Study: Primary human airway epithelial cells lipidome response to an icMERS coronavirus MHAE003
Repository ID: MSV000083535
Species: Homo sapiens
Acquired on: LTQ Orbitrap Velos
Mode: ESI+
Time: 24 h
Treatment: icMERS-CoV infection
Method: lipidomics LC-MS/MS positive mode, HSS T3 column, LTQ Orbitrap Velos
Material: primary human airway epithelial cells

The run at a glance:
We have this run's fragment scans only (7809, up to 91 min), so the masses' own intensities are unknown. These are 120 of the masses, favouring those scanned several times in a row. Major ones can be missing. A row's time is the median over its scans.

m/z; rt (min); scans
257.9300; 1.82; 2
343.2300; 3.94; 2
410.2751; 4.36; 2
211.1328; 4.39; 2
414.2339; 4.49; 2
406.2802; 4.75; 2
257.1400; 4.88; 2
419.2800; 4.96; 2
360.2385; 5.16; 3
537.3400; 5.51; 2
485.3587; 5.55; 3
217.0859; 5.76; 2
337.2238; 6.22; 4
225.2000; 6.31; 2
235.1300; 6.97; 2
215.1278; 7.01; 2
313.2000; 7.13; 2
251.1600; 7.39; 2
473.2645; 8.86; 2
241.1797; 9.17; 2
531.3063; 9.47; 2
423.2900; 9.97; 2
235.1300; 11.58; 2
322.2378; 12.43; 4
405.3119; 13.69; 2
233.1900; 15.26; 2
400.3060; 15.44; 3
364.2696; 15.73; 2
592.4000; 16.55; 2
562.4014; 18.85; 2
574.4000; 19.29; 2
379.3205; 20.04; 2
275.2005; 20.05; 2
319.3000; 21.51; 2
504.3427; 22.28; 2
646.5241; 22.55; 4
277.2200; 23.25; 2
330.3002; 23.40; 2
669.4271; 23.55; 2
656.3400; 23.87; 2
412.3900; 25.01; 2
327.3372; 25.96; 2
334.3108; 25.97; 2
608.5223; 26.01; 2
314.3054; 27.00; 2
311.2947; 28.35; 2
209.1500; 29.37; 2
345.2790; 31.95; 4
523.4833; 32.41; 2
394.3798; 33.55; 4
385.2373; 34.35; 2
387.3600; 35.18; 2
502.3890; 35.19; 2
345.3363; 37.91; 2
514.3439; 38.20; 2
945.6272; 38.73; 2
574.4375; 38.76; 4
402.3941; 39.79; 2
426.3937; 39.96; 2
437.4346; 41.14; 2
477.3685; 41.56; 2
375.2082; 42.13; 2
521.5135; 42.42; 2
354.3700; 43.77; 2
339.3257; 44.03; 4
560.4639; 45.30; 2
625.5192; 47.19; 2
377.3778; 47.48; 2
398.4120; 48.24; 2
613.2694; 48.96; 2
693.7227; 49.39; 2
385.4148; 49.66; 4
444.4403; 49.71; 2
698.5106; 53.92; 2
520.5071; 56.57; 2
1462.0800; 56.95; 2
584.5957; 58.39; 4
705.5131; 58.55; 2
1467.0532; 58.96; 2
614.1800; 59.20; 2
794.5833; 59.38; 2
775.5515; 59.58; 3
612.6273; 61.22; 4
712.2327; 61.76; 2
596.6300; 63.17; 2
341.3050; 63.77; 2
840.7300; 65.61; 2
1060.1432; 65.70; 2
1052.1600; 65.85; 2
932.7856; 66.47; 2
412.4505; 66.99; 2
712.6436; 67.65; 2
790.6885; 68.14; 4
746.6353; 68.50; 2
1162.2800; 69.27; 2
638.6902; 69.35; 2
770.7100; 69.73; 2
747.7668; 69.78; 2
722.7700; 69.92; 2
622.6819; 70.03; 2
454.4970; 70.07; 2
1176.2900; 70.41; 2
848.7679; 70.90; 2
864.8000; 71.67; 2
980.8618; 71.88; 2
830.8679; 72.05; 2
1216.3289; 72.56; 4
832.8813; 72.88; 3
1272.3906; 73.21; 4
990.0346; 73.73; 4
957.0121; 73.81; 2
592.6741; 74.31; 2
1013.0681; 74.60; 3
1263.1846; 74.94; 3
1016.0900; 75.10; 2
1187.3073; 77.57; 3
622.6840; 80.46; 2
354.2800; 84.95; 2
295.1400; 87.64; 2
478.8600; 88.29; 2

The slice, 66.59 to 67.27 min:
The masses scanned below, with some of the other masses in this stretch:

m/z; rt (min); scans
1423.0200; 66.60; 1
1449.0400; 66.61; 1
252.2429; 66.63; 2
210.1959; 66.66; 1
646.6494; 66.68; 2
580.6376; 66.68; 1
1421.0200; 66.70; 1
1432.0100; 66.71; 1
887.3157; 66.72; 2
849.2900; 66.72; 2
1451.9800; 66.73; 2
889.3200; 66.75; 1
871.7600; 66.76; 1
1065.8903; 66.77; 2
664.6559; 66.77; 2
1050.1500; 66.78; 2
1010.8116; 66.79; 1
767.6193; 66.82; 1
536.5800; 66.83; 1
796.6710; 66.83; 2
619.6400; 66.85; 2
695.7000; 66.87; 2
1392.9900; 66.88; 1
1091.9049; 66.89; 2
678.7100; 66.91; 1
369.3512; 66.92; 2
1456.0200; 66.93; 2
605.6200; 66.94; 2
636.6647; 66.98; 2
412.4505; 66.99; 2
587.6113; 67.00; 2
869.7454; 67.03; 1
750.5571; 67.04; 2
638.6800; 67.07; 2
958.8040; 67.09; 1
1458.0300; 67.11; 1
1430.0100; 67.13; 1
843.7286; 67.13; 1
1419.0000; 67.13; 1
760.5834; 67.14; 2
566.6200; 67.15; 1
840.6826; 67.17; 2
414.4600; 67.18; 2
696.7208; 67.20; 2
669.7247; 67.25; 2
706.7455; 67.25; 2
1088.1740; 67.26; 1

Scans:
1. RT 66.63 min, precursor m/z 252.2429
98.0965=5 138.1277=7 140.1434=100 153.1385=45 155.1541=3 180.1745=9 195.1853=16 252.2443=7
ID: Ion C15H30N3+, likely [M+H]+ of C15H29N3; structure open.
Peak formulas, by exact mass:
  252.2443 C15H30N3+ (precursor)
  195.1853 C12H23N2+
  180.1745 C12H22N+
  153.1385 C9H17N2+
  140.1434 C9H18N+
  138.1277 C9H16N+
  98.0965 C6H12N+

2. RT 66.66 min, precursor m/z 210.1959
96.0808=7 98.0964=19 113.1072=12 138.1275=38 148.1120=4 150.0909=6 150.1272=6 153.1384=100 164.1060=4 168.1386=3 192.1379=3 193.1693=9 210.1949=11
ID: Ion C12H24N3+, likely [M+H]+ of C12H23N3; structure open.
Peak formulas, by exact mass:
  210.1949 C12H24N3+ (precursor)
  193.1693 C12H21N2+
  153.1384 C9H17N2+
  150.1272 C10H16N+
  138.1275 C9H16N+
  113.1072 C6H13N2+
  98.0964 C6H12N+
  96.0808 C6H10N+

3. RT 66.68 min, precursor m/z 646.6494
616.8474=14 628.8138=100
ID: Likely inorganic or metal-containing ion. A better scan would help confirm this.

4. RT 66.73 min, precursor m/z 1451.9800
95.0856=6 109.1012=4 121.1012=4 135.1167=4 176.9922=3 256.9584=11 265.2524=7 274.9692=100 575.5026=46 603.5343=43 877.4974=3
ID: Ion C79H146NaO17P2+, likely [M+Na]+ of C79H146O17P2; structure open.
Peak formulas, by exact mass:
  274.9692 C3H10NaO9P2+
  265.2524 C18H33O+
  256.9584 C3H8NaO8P2+
  135.1167 C10H15+
  95.0856 C7H11+

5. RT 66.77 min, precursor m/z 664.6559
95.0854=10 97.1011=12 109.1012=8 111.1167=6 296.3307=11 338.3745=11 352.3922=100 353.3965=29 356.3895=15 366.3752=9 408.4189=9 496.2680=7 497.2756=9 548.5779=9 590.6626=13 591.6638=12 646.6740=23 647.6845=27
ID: Low-mass fragments fit 111.1167 C8H15+, 109.1012 C8H13+, 97.1011 C7H13+, 95.0854 C7H11+. Candidate ion formulas, none certain: C43H86NO3+, score 0.34.

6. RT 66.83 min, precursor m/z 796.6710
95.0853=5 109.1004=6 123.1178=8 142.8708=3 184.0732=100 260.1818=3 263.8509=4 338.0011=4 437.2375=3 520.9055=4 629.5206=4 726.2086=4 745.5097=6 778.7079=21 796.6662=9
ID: Low-mass fragments fit 123.1178 C9H15+, 109.1004 C8H13+.

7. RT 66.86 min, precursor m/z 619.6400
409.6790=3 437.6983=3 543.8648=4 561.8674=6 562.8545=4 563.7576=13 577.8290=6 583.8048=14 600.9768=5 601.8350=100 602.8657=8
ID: The ion is C42H83O2+. A better scan would help confirm this.

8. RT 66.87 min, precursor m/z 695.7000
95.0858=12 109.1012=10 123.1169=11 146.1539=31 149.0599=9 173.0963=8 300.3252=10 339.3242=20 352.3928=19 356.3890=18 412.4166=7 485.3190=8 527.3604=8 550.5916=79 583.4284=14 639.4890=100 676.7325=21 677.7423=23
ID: Low-mass fragments fit 146.1539 C8H20NO+, 123.1169 C9H15+, 109.1012 C8H13+, 95.0858 C7H11+.

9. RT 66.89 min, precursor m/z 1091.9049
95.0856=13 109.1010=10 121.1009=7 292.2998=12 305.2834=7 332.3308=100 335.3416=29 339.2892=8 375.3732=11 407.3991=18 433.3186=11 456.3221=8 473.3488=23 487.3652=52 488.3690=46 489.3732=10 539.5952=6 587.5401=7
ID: Low-mass fragments fit 121.1009 C9H13+, 109.1010 C8H13+, 95.0856 C7H11+.

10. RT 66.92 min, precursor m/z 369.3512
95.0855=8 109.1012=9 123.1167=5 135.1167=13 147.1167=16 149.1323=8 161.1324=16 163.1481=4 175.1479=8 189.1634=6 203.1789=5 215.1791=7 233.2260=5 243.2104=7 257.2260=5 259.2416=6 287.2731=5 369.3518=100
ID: The ion is C27H45+. Class: Steroids and steroid derivatives.
Peak formulas, by exact mass:
  369.3518 C27H45+ (precursor)
  287.2731 C21H35+
  259.2416 C19H31+
  257.2260 C19H29+
  243.2104 C18H27+
  233.2260 C17H29+
  215.1791 C16H23+
  203.1789 C15H23+
  189.1634 C14H21+
  175.1479 C13H19+
  163.1481 C12H19+
  161.1324 C12H17+
  149.1323 C11H17+
  147.1167 C11H15+
  135.1167 C10H15+
  123.1167 C9H15+
  109.1012 C8H13+
  95.0855 C7H11+

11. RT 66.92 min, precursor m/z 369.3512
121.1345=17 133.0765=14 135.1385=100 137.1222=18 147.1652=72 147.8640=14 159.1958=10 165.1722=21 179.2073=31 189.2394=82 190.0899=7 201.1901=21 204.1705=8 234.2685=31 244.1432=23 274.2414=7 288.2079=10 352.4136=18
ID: The ion is C27H45+. A better scan would help confirm this. Much of the strong signal is not assigned to this ion.

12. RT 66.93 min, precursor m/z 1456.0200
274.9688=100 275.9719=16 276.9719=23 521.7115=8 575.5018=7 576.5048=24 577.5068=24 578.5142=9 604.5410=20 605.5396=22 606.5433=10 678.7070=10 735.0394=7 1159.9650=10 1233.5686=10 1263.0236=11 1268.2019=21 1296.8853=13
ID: Best ion formula, uncertain: C81H149O17P2+. Another ion of the same compound would help confirm this.

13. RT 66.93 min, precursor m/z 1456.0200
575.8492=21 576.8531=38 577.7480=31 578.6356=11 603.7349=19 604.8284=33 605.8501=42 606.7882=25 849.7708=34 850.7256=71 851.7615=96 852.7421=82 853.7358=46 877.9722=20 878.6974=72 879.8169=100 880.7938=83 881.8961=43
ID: Best ion formula, uncertain: C81H149O17P2+. Another ion of the same compound would help confirm this. Much of the strong signal is not assigned to this ion.

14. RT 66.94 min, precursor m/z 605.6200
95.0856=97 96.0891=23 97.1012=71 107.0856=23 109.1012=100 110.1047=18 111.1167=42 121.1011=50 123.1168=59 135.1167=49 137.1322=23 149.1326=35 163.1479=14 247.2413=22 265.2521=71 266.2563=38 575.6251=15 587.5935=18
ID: Low-mass fragments fit 163.1479 C12H19+, 149.1326 C11H17+, 137.1322 C10H17+, 135.1167 C10H15+, 123.1168 C9H15+, 121.1011 C9H13+, 111.1167 C8H15+, 109.1012 C8H13+, 107.0856 C8H11+, 97.1012 C7H13+, 95.0856 C7H11+. Candidate ion formulas, none certain: C41H81O2+, score 0.48.

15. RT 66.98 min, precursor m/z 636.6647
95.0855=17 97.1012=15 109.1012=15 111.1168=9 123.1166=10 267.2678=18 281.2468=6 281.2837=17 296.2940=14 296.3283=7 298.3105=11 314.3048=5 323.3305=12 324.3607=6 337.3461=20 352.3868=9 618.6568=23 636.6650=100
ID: The ion is C42H86NO2+. A better scan would help confirm this.
Peak formulas, by exact mass:
  636.6650 C42H86NO2+ (precursor)
  618.6568 C42H84NO+
  337.3461 C23H45O+
  324.3607 C22H46N+
  323.3305 C22H43O+
  314.3048 C19H40NO2+
  298.3105 C19H40NO+
  296.2940 C19H38NO+
  281.2837 C19H37O+
  281.2468 C18H33O2+
  267.2678 C18H35O+
  123.1166 C9H15+
  111.1168 C8H15+
  109.1012 C8H13+
  97.1012 C7H13+
  95.0855 C7H11+

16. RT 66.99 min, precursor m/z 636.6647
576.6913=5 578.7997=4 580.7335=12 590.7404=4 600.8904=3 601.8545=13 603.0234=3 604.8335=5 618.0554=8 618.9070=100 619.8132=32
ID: The ion is C42H86NO2+. A better scan would help confirm this.

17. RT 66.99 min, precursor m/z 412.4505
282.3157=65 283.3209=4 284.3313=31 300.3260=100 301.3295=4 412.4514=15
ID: Ion C27H58NO+, likely [M]+ of C27H58NO; structure open. Class: Organonitrogen compounds.
Peak formulas, by exact mass:
  412.4514 C27H58NO+ (precursor)
  300.3260 C19H42NO+
  284.3313 C19H42N+
  282.3157 C19H40N+

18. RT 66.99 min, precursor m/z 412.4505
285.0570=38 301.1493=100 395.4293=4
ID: Best ion formula, uncertain: C27H58NO+. Much of the strong signal is not assigned to this ion.

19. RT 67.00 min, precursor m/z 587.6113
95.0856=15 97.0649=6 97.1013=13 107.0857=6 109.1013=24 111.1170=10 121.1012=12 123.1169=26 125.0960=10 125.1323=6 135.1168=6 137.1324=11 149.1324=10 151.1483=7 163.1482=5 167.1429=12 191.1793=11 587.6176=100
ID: Candidate ion formulas, none certain: C41H79O+, score 0.77. Under C41H79O+: assigned product ions: 191.1793 C14H23+, 167.1429 C11H19O+, 163.1482 C12H19+, 151.1483 C11H19+, 149.1324 C11H17+, 137.1324 C10H17+, 135.1168 C10H15+, 125.1323 C9H17+, 125.0960 C8H13O+, 123.1169 C9H15+, 121.1012 C9H13+, 111.1170 C8H15+, 109.1013 C8H13+, 107.0857 C8H11+, 97.1013 C7H13+, 97.0649 C6H9O+, 95.0856 C7H11+.

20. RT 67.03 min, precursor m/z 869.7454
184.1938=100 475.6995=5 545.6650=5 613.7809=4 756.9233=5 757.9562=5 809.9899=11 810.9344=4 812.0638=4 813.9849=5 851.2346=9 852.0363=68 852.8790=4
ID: Likely the lipid SM 46:2;O2 (C51H101N2O6P, [M+H]+). A better scan would help confirm this.

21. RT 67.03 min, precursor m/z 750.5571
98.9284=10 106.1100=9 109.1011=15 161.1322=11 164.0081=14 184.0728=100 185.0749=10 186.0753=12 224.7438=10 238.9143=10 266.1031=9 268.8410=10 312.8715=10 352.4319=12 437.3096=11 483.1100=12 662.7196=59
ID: Low-mass fragments fit 161.1322 C12H17+, 109.1011 C8H13+.

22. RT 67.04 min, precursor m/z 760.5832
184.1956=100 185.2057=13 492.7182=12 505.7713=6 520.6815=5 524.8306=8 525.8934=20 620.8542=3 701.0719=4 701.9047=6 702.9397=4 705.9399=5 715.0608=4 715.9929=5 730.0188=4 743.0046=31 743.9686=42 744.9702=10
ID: Best ion formula, uncertain: C42H83NO8P+. Much of the strong signal is not assigned to this ion.

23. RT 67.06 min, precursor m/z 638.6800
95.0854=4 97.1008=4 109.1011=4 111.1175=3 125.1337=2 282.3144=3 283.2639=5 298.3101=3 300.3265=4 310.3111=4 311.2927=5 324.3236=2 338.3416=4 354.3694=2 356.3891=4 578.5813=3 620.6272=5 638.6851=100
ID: Low-mass fragments fit 111.1175 C8H15+, 109.1011 C8H13+, 97.1008 C7H13+, 95.0854 C7H11+.

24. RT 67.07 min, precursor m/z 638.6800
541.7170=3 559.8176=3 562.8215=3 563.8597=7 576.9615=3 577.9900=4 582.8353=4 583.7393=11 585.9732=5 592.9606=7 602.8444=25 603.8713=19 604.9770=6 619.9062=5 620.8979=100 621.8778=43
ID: Best ion formula, uncertain: C42H88NO2+. A better scan would help confirm this.

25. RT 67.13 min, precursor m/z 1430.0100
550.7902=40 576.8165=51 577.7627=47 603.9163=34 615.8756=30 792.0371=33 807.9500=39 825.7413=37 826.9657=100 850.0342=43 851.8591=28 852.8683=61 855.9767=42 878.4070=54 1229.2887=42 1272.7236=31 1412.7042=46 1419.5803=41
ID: Best ion formula, uncertain: C79H147O17P2+. Another ion of the same compound would help confirm this. Much of the strong signal is not assigned to this ion.

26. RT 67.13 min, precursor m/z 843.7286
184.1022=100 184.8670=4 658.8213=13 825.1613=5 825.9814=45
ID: [M+H]+ of SM 44:1;O2, C49H99N2O6P. A better scan would help confirm this.

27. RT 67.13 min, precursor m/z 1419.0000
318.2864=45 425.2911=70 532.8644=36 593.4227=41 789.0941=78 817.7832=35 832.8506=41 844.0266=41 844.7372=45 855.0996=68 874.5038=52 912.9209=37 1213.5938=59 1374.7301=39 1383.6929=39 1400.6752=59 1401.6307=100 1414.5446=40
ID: Best ion formula, uncertain: C77H146NO17P2+. A better scan would help confirm this. Much of the strong signal is not assigned to this ion.

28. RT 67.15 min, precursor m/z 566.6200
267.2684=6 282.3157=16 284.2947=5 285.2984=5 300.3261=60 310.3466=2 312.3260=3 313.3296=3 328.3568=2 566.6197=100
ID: Candidate ion formulas, none certain: C38H80NO+, score 0.47.

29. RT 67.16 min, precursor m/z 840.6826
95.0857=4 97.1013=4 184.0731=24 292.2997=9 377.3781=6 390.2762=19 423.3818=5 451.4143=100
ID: Tentatively the lipid PE O-44:3 (C49H94NO7P, [M+H]+).
Peak formulas, by exact mass:
  451.4143 C29H55O3+
  423.3818 C27H51O3+
  390.2762 C20H41NO4P+
  377.3781 C26H49O+
  292.2997 C20H38N+
  184.0731 C5H15NO4P+
  95.0857 C7H11+

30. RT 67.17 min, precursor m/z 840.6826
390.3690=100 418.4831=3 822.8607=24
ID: The ion is C49H95NO7P+. A better scan would help confirm this. Much of the strong signal is not assigned to this ion.

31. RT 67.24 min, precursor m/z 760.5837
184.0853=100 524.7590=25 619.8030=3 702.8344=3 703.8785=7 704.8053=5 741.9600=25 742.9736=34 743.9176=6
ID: The ion is C42H83NO8P+. Class: Glycerophospholipids.

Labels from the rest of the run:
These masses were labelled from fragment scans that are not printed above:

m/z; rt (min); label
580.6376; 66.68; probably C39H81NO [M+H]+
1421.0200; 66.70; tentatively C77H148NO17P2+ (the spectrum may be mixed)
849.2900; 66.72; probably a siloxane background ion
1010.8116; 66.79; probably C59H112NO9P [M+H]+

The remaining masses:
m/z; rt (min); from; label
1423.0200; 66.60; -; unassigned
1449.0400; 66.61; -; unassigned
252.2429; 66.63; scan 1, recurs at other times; probably C15H29N3 [M+H]+ (perhaps background, or a peak's tail)
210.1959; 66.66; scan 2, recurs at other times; probably C12H23N3 [M+H]+ (perhaps background, or a peak's tail)
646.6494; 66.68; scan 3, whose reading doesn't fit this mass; unassigned
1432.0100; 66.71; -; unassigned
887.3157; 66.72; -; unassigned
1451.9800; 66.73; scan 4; probably C79H146O17P2 [M+Na]+
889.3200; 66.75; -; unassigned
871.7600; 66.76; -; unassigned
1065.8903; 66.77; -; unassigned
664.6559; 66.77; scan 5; unassigned
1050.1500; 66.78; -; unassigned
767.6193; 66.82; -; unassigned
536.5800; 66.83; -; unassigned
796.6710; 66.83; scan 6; unassigned
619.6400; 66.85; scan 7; probably C42H83O2+
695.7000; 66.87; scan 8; unassigned
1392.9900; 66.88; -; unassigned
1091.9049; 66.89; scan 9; unassigned
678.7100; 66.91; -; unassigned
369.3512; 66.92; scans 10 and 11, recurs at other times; C27H45+ (perhaps background, or a peak's tail)
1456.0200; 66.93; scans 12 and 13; tentatively C81H149O17P2+
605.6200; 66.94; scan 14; unassigned
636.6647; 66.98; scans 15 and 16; probably C42H86NO2+
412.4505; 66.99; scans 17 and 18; probably C27H58NO [M]+
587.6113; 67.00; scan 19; unassigned
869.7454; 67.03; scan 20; likely SM 46:2;O2, C51H101N2O6P [M+H]+
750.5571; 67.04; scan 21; unassigned
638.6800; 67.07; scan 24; tentatively C42H88NO2+
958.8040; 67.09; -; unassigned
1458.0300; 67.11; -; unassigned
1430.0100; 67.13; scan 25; tentatively C79H147O17P2+ (the spectrum may be mixed)
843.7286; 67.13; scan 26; likely SM 44:1;O2, C49H99N2O6P [M+H]+
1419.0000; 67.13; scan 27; tentatively C77H146NO17P2+ (the spectrum may be mixed)
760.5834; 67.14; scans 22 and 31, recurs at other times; tentatively C42H83NO8P+ (the spectrum may be mixed) (perhaps background, or a peak's tail)
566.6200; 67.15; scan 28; unassigned
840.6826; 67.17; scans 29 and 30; tentatively PE O-44:3, C49H94NO7P [M+H]+
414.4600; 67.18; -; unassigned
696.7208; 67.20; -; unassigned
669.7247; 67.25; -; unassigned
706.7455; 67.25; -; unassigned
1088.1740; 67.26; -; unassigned